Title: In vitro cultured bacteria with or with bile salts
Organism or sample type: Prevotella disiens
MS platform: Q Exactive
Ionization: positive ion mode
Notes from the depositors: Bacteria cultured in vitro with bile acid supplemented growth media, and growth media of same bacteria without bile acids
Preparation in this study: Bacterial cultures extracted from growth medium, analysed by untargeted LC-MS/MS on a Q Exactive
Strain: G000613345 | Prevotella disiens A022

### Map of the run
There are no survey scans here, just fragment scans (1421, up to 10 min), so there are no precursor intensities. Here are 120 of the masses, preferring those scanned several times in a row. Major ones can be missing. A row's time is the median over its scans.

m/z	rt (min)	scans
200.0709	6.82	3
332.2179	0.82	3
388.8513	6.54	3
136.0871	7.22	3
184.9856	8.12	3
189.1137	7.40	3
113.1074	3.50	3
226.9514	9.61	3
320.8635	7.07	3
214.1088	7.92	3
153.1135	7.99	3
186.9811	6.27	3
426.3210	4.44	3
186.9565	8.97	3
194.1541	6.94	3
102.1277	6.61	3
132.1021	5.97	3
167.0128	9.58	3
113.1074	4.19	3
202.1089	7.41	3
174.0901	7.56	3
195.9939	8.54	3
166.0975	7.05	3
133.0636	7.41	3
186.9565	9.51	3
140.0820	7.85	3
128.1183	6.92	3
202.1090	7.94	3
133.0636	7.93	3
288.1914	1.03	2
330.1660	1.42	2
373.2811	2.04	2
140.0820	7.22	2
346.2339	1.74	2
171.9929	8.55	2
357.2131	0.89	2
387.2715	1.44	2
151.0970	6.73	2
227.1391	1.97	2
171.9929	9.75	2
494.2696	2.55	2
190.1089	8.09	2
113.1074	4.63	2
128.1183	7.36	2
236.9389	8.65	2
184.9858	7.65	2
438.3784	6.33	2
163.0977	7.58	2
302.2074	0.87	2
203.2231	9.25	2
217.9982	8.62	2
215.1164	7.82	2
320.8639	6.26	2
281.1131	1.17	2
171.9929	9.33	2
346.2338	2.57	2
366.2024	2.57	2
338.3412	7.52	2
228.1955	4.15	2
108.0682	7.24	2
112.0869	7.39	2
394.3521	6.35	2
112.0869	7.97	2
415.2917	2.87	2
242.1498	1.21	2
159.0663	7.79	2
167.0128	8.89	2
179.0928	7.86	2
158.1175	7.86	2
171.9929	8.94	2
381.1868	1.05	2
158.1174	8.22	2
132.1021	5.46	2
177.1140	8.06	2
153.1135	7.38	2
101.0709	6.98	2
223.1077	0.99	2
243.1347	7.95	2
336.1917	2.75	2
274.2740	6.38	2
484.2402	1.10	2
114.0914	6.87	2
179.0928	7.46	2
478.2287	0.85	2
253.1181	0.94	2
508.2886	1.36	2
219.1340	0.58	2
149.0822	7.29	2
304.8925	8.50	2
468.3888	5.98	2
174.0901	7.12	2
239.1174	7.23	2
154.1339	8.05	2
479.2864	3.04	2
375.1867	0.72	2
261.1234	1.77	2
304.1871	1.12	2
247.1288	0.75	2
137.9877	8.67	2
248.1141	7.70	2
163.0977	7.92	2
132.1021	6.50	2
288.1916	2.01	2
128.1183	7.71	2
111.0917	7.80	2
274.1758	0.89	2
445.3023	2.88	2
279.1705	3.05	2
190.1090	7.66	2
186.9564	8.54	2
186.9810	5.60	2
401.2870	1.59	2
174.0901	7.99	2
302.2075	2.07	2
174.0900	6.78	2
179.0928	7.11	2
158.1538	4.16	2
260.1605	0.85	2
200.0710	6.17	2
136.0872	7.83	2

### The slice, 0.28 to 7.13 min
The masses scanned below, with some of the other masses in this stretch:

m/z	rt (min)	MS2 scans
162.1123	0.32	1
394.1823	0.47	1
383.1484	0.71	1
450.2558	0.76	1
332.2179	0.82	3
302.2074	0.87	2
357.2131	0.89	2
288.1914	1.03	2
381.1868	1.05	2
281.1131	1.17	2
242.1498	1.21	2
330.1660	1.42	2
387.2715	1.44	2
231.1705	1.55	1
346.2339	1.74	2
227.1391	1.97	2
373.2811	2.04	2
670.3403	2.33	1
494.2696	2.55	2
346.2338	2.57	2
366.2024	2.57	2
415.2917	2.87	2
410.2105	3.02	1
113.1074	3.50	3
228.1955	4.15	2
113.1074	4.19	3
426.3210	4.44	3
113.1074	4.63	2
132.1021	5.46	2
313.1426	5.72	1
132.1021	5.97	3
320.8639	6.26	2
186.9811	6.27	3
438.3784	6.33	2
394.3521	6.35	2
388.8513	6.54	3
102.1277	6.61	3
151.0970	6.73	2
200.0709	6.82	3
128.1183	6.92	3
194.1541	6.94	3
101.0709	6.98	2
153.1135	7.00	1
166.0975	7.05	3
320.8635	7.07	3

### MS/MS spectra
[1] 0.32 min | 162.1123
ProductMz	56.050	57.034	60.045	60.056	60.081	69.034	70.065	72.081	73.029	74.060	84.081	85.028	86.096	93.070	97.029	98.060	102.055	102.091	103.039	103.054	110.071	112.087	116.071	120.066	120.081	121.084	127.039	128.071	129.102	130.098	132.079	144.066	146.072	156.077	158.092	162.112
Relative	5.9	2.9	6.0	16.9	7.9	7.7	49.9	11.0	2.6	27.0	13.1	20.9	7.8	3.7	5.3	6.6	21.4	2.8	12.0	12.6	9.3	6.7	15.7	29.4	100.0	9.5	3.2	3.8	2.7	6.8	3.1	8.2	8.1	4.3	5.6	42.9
Tentative composition C7H16NO3+. (p = 0.86).
Fragment ions: m/z 56.050 C3H6N+ (loss of C4H10O3); m/z 60.045 C2H6NO+ (loss of C5H10O2); m/z 60.081 C3H10N+ (loss of C4H6O3); m/z 69.034 C4H5O+; m/z 70.065 C4H8N+ (loss of C3H8O3); m/z 72.081 C4H10N+ (loss of C3H6O3); m/z 74.060 C3H8NO+ (loss of C4H8O2); m/z 84.081 C5H10N+ (loss of C2H6O3); m/z 85.028 C4H5O2+; m/z 86.096 C5H12N+ (loss of C2H4O3); m/z 98.060 C5H8NO+; m/z 102.055 C4H8NO2+ (loss of C3H8O); m/z 103.039 C4H7O3+ (loss of C3H9N); m/z 116.071 C5H10NO2+ (loss of C2H6O); m/z 120.066 C4H10NO3+ (loss of C3H6); m/z 162.112 C7H16NO3+ precursor

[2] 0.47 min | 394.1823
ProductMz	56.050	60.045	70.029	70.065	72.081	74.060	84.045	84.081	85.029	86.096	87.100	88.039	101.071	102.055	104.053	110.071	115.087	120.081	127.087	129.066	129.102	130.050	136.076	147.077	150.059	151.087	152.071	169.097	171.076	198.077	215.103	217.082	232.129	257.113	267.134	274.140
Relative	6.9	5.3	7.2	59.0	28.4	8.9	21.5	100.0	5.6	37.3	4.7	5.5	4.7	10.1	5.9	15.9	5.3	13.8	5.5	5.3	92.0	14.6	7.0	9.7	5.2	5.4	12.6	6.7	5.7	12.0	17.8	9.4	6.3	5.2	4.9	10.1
Tentative composition C15H28N3O9+. Another ion of the same compound would help confirm this. (p = 0.88).
Fragment ions: m/z 56.050 C3H6N+; m/z 60.045 C2H6NO+; m/z 70.029 C3H4NO+; m/z 70.065 C4H8N+; m/z 72.081 C4H10N+; m/z 74.060 C3H8NO+; m/z 84.045 C4H6NO+; m/z 84.081 C5H10N+; m/z 85.029 C4H5O2+; m/z 86.096 C5H12N+; m/z 88.039 C3H6NO2+; m/z 101.071 C4H9N2O+; m/z 102.055 C4H8NO2+; m/z 110.071 C5H8N3+; m/z 115.087 C5H11N2O+; m/z 120.081 C8H10N+; m/z 127.087 C6H11N2O+; m/z 129.066 C5H9N2O2+; m/z 129.102 C6H13N2O+; m/z 130.050 C5H8NO3+; m/z 136.076 C8H10NO+; m/z 147.077 C5H11N2O3+; m/z 151.087 C8H11N2O+; m/z 152.071 C8H10NO2+; m/z 169.097 C8H13N2O2+; m/z 171.076 C7H11N2O3+; m/z 198.077 C9H12NO4+ (loss of C6H16N2O5); m/z 215.103 C9H15N2O4+ (loss of C6H13NO5); m/z 217.082 C8H13N2O5+ (loss of C7H15NO4); m/z 232.129 C9H18N3O4+ (loss of C6H10O5); m/z 257.113 C11H17N2O5+ (loss of C4H11NO4); m/z 267.134 C13H19N2O4+; m/z 274.140 C11H20N3O5+ (loss of C4H8O4)

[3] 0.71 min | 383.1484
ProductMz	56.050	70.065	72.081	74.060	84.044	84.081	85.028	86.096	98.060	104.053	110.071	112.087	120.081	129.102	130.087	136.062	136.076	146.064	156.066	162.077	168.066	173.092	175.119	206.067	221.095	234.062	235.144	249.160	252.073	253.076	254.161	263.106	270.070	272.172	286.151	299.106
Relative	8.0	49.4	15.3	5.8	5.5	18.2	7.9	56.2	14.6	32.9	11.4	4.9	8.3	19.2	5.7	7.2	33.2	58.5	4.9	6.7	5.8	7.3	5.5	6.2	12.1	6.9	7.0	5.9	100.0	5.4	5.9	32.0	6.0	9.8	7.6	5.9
Neutral losses: C6H10O5 to 221.095. Low-mass fragments fit 173.092 C7H13N2O3+, 168.066 C8H10NO3+, 162.077 C7H8N5+, 136.076 C8H10NO+, 136.062 C5H6N5+, 130.087 C6H12NO2+, 129.102 C6H13N2O+, 120.081 C8H10N+, 110.071 C5H8N3+, 98.060 C5H8NO+, 86.096 C5H12N+, 85.028 C4H5O2+, 84.081 C5H10N+, 84.044 C4H6NO+, 74.060 C3H8NO+, 72.081 C4H10N+, 70.065 C4H8N+, 56.050 C3H6N+. Often a marker: 136.076 (tyrosine immonium), 86.096 (leucine or isoleucine immonium), 84.081 (lysine or pipecolate immonium); isomers are possible. Tentative formulas, best first: C14H27N2O8S+ 0.28.

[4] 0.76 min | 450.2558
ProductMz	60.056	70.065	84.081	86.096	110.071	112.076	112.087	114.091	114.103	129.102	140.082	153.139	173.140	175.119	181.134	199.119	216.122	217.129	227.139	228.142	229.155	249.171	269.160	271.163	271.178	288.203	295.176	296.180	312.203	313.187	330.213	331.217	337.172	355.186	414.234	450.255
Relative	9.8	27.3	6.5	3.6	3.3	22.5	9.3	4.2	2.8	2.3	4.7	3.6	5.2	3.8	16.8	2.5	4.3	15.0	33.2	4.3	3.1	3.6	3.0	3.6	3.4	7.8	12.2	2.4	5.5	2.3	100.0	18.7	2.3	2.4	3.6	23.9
Tentative composition C18H36N5O8+. (p = 0.52).
Fragment ions: m/z 70.065 C4H8N+; m/z 84.081 C5H10N+; m/z 112.076 C6H10NO+; m/z 112.087 C5H10N3+; m/z 114.091 C6H12NO+; m/z 140.082 C6H10N3O+; m/z 173.140 C7H17N4O+; m/z 181.134 C10H17N2O+; m/z 217.129 C8H17N4O3+; m/z 227.139 C11H19N2O3+; m/z 288.203 C12H26N5O3+ (loss of C6H10O5); m/z 295.176 C13H27O7+ (loss of C5H9N5O); m/z 330.213 C14H28N5O4+ (loss of C4H8O4); m/z 450.255 C18H36N5O8+ precursor

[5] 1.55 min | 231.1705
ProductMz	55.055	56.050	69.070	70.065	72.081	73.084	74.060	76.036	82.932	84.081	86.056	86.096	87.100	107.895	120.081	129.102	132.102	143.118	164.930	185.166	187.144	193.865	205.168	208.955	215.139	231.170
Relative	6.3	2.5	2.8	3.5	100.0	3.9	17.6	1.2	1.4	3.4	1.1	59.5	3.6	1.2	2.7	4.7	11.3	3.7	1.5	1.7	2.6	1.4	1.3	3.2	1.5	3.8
Likely formula C11H22N2O3 ([M+H]+, ion C11H23N2O3+). (p = 0.96). Class: Carboxylic acids and derivatives.
Chance of each structure for C11H22N2O3 [M+H]+: Valylleucine, CC(C)CC(NC(=O)C(N)C(C)C)C(=O)O 0.13; ValylIsoleucine, CCC(C)C(NC(=O)C(N)C(C)C)C(=O)O 0.09; not listed 0.78
Fragment ions: m/z 55.055 C4H7+ (loss of C7H16N2O3); m/z 72.081 C4H10N+ (loss of C7H13NO3); m/z 74.060 C3H8NO+ (loss of C8H15NO2); m/z 86.096 C5H12N+ (loss of C6H11NO3); m/z 129.102 C6H13N2O+ (loss of C5H10O2); m/z 132.102 C6H14NO2+ (loss of C5H9NO); m/z 231.170 C11H23N2O3+ precursor

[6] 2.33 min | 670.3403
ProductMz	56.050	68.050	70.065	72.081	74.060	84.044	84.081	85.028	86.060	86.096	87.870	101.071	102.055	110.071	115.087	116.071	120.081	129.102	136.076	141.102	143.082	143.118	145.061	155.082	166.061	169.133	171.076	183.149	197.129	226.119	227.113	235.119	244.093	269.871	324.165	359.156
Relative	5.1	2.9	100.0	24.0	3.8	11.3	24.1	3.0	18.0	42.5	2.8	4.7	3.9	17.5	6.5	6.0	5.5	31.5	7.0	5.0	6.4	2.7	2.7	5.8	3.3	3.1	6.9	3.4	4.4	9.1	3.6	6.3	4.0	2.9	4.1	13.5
Low-mass fragments fit 171.076 C7H11N2O3+, 155.082 C7H11N2O2+, 143.082 C6H11N2O2+, 136.076 C8H10NO+, 129.102 C6H13N2O+, 120.081 C8H10N+, 116.071 C5H10NO2+, 115.087 C5H11N2O+, 110.071 C5H8N3+, 86.096 C5H12N+, 86.060 C4H8NO+, 84.081 C5H10N+, 84.044 C4H6NO+, 72.081 C4H10N+, 70.065 C4H8N+, 56.050 C3H6N+. Often a marker: 110.071 (histidine immonium), 86.096 (leucine or isoleucine immonium), 84.081 (lysine or pipecolate immonium); isomers are possible.

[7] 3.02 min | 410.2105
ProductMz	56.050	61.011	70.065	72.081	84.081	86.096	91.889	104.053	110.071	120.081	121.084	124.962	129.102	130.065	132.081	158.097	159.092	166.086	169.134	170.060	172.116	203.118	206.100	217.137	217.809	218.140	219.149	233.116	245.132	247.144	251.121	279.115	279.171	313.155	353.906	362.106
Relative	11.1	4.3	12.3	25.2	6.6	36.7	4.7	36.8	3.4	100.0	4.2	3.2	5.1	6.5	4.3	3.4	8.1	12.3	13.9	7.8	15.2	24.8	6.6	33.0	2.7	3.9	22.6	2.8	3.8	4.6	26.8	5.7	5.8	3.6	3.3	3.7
[M+H]+ of C20H31N3O4S; a weak lead is Leu-Met-Phe, CSCCC(NC(=O)C(N)CC(C)C)C(=O)NC(Cc1ccccc1)C(=O)O or something close to it. (p = 0.51).
Fragment ions: m/z 56.050 C3H6N+; m/z 61.011 C2H5S+; m/z 70.065 C4H8N+; m/z 72.081 C4H10N+; m/z 84.081 C5H10N+; m/z 86.096 C5H12N+; m/z 104.053 C4H10NS+; m/z 120.081 C8H10N+; m/z 129.102 C6H13N2O+; m/z 130.065 C9H8N+; m/z 132.081 C9H10N+; m/z 159.092 C10H11N2+; m/z 166.086 C9H12NO2+; m/z 169.134 C9H17N2O+; m/z 172.116 C9H18NS+; m/z 203.118 C12H15N2O+; m/z 206.100 C12H16NS+; m/z 217.137 C10H21N2OS+ (loss of C10H11NO3); m/z 219.149 C13H19N2O+ (loss of C7H13NO3S); m/z 247.144 C14H19N2O2+ (loss of C6H13NO2S); m/z 251.121 C13H19N2OS+ (loss of C7H13NO3); m/z 279.115 C14H19N2O2S+ (loss of C6H13NO2); m/z 279.171 C15H23N2O3+ (loss of C5H9NOS)

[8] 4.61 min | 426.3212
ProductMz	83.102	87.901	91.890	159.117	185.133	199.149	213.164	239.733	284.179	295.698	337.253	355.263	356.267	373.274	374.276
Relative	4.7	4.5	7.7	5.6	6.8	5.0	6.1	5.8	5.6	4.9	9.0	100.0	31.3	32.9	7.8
[M+NH4]+ of C24H40O5: cholic acid, CC(CCC(=O)O)C1CCC2C3C(O)CC4CC(O)CCC4(C)C3CC(O)C12C, or an isomer much like it. (p = 0.95). Class: Steroids and steroid derivatives.
Chance of each structure for C24H40O5 [M+NH4]+: cholic acid, CC(CCC(=O)O)C1CCC2C3C(O)CC4CC(O)CCC4(C)C3CC(O)C12C 0.43; Muricholic acid, CC(CCC(=O)O)C1CCC2C3C(O)C(O)C4CC(O)CCC4(C)C3CCC12C 0.10; CC(CCC(=O)O)C1C(O)CC2C3C(O)CC4CCCCC4(C)C3CC(O)C21C 0.07; CC(CCC(=O)O)C1CC(O)C2C3CCC4CC(O)CCC4(C)C3C(O)CC12C 0.05; 1,3,12-Trihydroxycholan-24-oic acid, CC(CCC(=O)O)C1CCC2C3CCC4CC(O)CC(O)C4(C)C3CC(O)C12C 0.04; not listed 0.31
Fragment ions: m/z 159.117 C12H15+; m/z 185.133 C14H17+; m/z 199.149 C15H19+; m/z 213.164 C16H21+; m/z 337.253 C24H33O+; m/z 355.263 C24H35O2+; m/z 373.274 C24H37O3+ (loss of 2 H2O + NH3)

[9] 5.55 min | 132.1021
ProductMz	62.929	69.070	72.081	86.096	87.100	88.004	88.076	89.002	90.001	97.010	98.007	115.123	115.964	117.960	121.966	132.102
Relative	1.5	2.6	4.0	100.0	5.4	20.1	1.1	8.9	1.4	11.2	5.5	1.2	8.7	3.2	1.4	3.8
Likely formula C6H13NO2 ([M+H]+, ion C6H14NO2+). (p = 1.00). Class: Carboxylic acids and derivatives.
Chance of each structure for C6H13NO2 [M+H]+: Leucine, CC(C)CC(N)C(=O)O 0.13; Isoleucine, CCC(C)C(N)C(=O)O 0.06; Norleucine, CCCCC(N)C(=O)O 0.04; not listed 0.77
Fragment ions: m/z 86.096 C5H12N+ (loss of CH2O2); m/z 132.102 C6H14NO2+ precursor

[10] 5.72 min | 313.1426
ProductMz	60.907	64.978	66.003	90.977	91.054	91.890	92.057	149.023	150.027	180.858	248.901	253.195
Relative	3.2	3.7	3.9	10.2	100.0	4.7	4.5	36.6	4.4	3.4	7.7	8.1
[M+H]+ of C19H20O4; probably Benzyl butyl phthalate, CCCCOC(=O)c1ccccc1C(=O)OCc1ccccc1 or a near isomer. (p = 0.77). Class: Benzene and substituted derivatives. A better scan would help confirm this.
Fragment ions: m/z 91.054 C7H7+; m/z 149.023 C8H5O3+ (loss of C11H16O)

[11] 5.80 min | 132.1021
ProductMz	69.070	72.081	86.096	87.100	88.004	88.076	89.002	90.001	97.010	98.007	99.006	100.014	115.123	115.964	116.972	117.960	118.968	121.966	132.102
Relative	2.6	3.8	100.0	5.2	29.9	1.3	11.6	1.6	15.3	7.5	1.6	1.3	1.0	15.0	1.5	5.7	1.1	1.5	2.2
Likely formula C6H13NO2 ([M+H]+, ion C6H14NO2+). (p = 0.99). Class: Carboxylic acids and derivatives.
Chance of each structure for C6H13NO2 [M+H]+: Leucine, CC(C)CC(N)C(=O)O 0.13; Isoleucine, CCC(C)C(N)C(=O)O 0.06; Norleucine, CCCCC(N)C(=O)O 0.04; not listed 0.77
Fragment ions: m/z 86.096 C5H12N+ (loss of CH2O2); m/z 132.102 C6H14NO2+ precursor

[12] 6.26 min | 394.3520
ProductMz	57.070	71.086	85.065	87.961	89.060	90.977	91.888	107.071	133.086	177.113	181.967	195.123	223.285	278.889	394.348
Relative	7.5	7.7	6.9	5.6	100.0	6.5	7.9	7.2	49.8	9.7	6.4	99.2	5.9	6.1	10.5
Likely formula C21H44O5 ([M+NH4]+, ion C21H48NO5+). (p = 0.96). Class: Organooxygen compounds.
Chance of each structure for C21H44O5 [M+NH4]+: 2-[2-[2-(2-tridecoxyethoxy)ethoxy]ethoxy]ethanol, CCCCCCCCCCCCCOCCOCCOCCOCCO 0.13; 2-[2-[2-(2-tridecan-7-yloxyethoxy)ethoxy]ethoxy]ethanol, CCCCCCC(CCCCCC)OCCOCCOCCOCCO 0.06; CCCCCCCCCCCC(C)OCCOCCOCCOCCO (in silico) 0.04; not listed 0.77
Fragment ions: m/z 57.070 C4H9+; m/z 71.086 C5H11+; m/z 85.065 C5H9O+; m/z 107.071 C4H11O3+; m/z 195.123 C8H19O5+ (loss of C13H29N)

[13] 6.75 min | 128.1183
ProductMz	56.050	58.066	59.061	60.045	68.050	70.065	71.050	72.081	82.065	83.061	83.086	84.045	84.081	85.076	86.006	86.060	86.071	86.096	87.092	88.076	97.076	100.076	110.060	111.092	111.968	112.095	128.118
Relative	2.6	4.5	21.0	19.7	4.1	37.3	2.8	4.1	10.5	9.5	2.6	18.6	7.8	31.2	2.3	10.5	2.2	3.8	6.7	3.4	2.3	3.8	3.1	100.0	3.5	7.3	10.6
The ion is C6H14N3+. (p = 1.00).
Chance of each structure for C6H13N3 [M+H]+: 2-(2-methyl-4,5-dihydroimidazol-1-yl)ethanamine, CC1=NCCN1CCN 0.10; not listed 0.90
Fragment ions: m/z 58.066 C3H8N+ (loss of C3H6N2); m/z 59.061 C2H7N2+ (loss of C4H7N); m/z 68.050 C4H6N+ (loss of C2H8N2); m/z 70.065 C4H8N+ (loss of C2H6N2); m/z 72.081 C4H10N+ (loss of C2H4N2); m/z 82.065 C5H8N+ (loss of CH6N2); m/z 83.061 C4H7N2+ (loss of C2H7N); m/z 84.081 C5H10N+ (loss of CH4N2); m/z 85.076 C4H9N2+ (loss of C2H5N); m/z 87.092 C4H11N2+ (loss of C2H3N); m/z 111.092 C6H11N2+ (loss of NH3); m/z 128.118 C6H14N3+ precursor

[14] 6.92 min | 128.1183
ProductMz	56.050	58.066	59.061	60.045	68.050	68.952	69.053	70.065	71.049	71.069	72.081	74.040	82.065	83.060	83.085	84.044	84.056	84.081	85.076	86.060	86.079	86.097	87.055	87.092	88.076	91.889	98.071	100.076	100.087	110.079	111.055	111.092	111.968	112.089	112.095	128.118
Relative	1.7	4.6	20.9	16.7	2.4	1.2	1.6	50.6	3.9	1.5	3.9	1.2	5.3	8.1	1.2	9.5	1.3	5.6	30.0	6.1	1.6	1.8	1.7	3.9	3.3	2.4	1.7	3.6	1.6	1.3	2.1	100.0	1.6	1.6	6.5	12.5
The ion is C6H14N3+. (p = 1.00).
Chance of each structure for C6H13N3 [M+H]+: 2-(2-methyl-4,5-dihydroimidazol-1-yl)ethanamine, CC1=NCCN1CCN 0.10; not listed 0.90
Fragment ions: m/z 58.066 C3H8N+ (loss of C3H6N2); m/z 59.061 C2H7N2+ (loss of C4H7N); m/z 70.065 C4H8N+ (loss of C2H6N2); m/z 82.065 C5H8N+ (loss of CH6N2); m/z 83.060 C4H7N2+ (loss of C2H7N); m/z 84.081 C5H10N+ (loss of CH4N2); m/z 85.076 C4H9N2+ (loss of C2H5N); m/z 111.092 C6H11N2+ (loss of NH3); m/z 128.118 C6H14N3+ precursor

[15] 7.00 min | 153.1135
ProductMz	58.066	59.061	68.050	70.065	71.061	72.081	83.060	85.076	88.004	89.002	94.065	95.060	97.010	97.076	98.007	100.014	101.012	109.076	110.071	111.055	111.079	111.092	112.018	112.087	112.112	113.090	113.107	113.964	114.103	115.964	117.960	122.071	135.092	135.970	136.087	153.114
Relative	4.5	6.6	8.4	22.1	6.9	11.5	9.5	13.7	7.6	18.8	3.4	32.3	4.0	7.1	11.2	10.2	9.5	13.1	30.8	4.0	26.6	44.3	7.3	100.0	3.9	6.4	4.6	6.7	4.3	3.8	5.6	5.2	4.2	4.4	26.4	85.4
The ion is C7H13N4+. (p = 1.00).
Fragment ions: m/z 58.066 C3H8N+ (loss of C4H5N3); m/z 59.061 C2H7N2+ (loss of C5H6N2); m/z 68.050 C4H6N+ (loss of C3H7N3); m/z 70.065 C4H8N+ (loss of C3H5N3); m/z 71.061 C3H7N2+ (loss of C4H6N2); m/z 72.081 C4H10N+ (loss of C3H3N3); m/z 83.060 C4H7N2+ (loss of C3H6N2); m/z 85.076 C4H9N2+ (loss of C3H4N2); m/z 95.060 C5H7N2+ (loss of C2H6N2); m/z 97.076 C5H9N2+ (loss of C2H4N2); m/z 109.076 C6H9N2+ (loss of CH4N2); m/z 110.071 C5H8N3+ (loss of C2H5N); m/z 111.092 C6H11N2+ (loss of CH2N2); m/z 112.087 C5H10N3+ (loss of C2H3N); m/z 113.107 C6H13N2+ (loss of CN2); m/z 114.103 C5H12N3+ (loss of C2HN); m/z 122.071 C6H8N3+ (loss of CH5N); m/z 136.087 C7H10N3+ (loss of NH3); m/z 153.114 C7H13N4+ precursor

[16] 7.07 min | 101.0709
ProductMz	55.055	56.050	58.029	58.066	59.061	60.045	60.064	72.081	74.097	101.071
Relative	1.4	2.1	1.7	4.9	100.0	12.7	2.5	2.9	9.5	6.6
Likely formula C4H8N2O ([M+H]+, ion C4H9N2O+). (p = 0.90). Class: Carboxylic acids and derivatives.
Chance of each structure for C4H8N2O [M+H]+: CC(=O)N(C)C=N (in silico) 0.20; not listed 0.80
Fragment ions: m/z 58.066 C3H8N+ (loss of HNCO); m/z 59.061 C2H7N2+ (loss of C2H2O); m/z 60.045 C2H6NO+ (loss of C2H3N); m/z 101.071 C4H9N2O+ precursor

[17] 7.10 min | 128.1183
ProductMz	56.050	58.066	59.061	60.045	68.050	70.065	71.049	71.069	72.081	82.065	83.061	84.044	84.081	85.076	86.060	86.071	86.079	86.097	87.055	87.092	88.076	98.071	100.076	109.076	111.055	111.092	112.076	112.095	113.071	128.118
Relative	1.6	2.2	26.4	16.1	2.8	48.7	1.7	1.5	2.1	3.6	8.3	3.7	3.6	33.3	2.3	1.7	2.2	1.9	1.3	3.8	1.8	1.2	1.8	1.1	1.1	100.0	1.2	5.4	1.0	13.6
The ion is C6H14N3+. (p = 1.00).
Chance of each structure for C6H13N3 [M+H]+: 2-(2-methyl-4,5-dihydroimidazol-1-yl)ethanamine, CC1=NCCN1CCN 0.10; not listed 0.90
Fragment ions: m/z 59.061 C2H7N2+ (loss of C4H7N); m/z 70.065 C4H8N+ (loss of C2H6N2); m/z 83.061 C4H7N2+ (loss of C2H7N); m/z 85.076 C4H9N2+ (loss of C2H5N); m/z 111.092 C6H11N2+ (loss of NH3); m/z 128.118 C6H14N3+ precursor

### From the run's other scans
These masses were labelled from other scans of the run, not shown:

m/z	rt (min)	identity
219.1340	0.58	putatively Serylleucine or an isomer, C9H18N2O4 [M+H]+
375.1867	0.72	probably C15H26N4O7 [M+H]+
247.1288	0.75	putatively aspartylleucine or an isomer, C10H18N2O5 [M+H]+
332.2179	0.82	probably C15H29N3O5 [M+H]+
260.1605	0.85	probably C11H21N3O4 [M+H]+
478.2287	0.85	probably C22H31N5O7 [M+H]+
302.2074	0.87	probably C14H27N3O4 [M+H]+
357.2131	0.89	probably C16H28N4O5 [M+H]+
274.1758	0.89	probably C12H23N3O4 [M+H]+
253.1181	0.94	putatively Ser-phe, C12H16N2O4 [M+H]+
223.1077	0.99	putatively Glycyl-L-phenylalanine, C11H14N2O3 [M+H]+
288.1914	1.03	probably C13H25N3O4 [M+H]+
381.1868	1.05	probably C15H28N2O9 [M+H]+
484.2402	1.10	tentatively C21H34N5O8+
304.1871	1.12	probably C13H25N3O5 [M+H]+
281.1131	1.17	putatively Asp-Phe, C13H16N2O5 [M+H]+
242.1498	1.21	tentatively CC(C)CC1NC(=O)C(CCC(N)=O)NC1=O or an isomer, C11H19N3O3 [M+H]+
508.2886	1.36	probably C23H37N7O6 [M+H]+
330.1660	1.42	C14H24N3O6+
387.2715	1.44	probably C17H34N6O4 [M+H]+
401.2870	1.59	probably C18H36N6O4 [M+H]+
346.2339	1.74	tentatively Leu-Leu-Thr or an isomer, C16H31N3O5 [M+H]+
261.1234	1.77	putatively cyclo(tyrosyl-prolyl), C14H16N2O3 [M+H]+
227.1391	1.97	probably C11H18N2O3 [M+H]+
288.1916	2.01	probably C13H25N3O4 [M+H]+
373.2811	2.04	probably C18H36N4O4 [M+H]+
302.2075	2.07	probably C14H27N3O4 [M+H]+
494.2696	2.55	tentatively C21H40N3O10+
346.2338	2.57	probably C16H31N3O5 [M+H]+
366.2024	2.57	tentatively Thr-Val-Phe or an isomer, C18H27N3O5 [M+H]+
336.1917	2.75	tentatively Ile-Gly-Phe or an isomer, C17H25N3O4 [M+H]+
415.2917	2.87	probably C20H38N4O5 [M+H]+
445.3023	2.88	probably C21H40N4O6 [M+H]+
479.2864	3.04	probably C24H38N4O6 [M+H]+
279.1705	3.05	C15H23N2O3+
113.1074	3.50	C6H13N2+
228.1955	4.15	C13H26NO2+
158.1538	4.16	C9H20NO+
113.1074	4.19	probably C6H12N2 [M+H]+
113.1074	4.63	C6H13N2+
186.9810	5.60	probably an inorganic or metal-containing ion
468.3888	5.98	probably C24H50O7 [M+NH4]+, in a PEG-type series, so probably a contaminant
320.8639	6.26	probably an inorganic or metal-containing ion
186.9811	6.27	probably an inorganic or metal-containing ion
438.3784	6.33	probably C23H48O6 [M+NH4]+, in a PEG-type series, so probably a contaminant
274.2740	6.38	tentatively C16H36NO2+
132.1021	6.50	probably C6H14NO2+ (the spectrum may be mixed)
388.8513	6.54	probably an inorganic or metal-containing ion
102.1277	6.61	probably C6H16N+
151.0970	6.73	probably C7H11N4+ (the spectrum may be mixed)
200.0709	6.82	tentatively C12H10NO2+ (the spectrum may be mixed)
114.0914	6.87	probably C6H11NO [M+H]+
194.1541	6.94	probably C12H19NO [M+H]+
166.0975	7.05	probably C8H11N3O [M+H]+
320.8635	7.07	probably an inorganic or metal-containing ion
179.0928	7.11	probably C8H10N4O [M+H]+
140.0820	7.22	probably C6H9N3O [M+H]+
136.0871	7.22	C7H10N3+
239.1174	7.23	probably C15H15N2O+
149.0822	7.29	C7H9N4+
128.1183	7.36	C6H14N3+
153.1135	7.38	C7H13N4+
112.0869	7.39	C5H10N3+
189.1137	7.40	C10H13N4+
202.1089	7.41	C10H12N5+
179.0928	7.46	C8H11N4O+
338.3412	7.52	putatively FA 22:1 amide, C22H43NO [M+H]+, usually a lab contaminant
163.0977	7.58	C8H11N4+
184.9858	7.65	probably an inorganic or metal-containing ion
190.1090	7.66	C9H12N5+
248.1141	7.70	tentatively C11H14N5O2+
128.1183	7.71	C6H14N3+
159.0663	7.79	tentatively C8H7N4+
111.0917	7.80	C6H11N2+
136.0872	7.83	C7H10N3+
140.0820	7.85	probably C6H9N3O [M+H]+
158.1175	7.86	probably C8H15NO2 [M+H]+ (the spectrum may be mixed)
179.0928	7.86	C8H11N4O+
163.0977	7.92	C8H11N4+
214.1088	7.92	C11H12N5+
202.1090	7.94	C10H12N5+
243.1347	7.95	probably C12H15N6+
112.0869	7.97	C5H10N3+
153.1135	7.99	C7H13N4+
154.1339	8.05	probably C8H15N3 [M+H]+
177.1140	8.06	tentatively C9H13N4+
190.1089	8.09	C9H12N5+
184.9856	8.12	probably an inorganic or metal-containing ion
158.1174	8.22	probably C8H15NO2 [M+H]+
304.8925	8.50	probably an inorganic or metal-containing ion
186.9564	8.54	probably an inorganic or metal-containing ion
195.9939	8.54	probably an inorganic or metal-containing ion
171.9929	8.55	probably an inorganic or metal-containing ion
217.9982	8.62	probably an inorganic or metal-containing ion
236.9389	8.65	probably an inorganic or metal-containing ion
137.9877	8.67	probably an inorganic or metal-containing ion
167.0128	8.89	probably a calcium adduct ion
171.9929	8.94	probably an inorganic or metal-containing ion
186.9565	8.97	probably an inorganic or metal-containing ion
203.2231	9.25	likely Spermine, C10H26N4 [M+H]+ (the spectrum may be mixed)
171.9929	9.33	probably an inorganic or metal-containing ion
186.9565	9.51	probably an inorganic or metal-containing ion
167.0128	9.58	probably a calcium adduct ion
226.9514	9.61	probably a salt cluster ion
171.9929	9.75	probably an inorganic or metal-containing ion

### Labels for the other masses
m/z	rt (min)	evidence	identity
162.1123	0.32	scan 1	tentatively C7H16NO3+
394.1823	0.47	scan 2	tentatively C15H28N3O9+
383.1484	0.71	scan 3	unlabelled
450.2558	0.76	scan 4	tentatively C18H36N5O8+
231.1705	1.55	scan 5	probably C11H22N2O3 [M+H]+
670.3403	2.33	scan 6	unlabelled
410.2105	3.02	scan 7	tentatively Leu-Met-Phe or an isomer, C20H31N3O4S [M+H]+
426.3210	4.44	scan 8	cholic acid or an isomer, C24H40O5 [M+NH4]+
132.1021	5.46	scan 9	probably C6H13NO2 [M+H]+
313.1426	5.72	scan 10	likely Benzyl butyl phthalate or an isomer, C19H20O4 [M+H]+, usually a lab contaminant
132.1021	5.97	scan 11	probably C6H13NO2 [M+H]+
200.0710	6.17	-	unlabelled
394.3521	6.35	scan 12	probably C21H44O5 [M+NH4]+, in a PEG-type series, so probably a contaminant
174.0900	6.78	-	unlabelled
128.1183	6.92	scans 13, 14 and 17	C6H14N3+
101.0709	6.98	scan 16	probably C4H8N2O [M+H]+
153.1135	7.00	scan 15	C7H13N4+
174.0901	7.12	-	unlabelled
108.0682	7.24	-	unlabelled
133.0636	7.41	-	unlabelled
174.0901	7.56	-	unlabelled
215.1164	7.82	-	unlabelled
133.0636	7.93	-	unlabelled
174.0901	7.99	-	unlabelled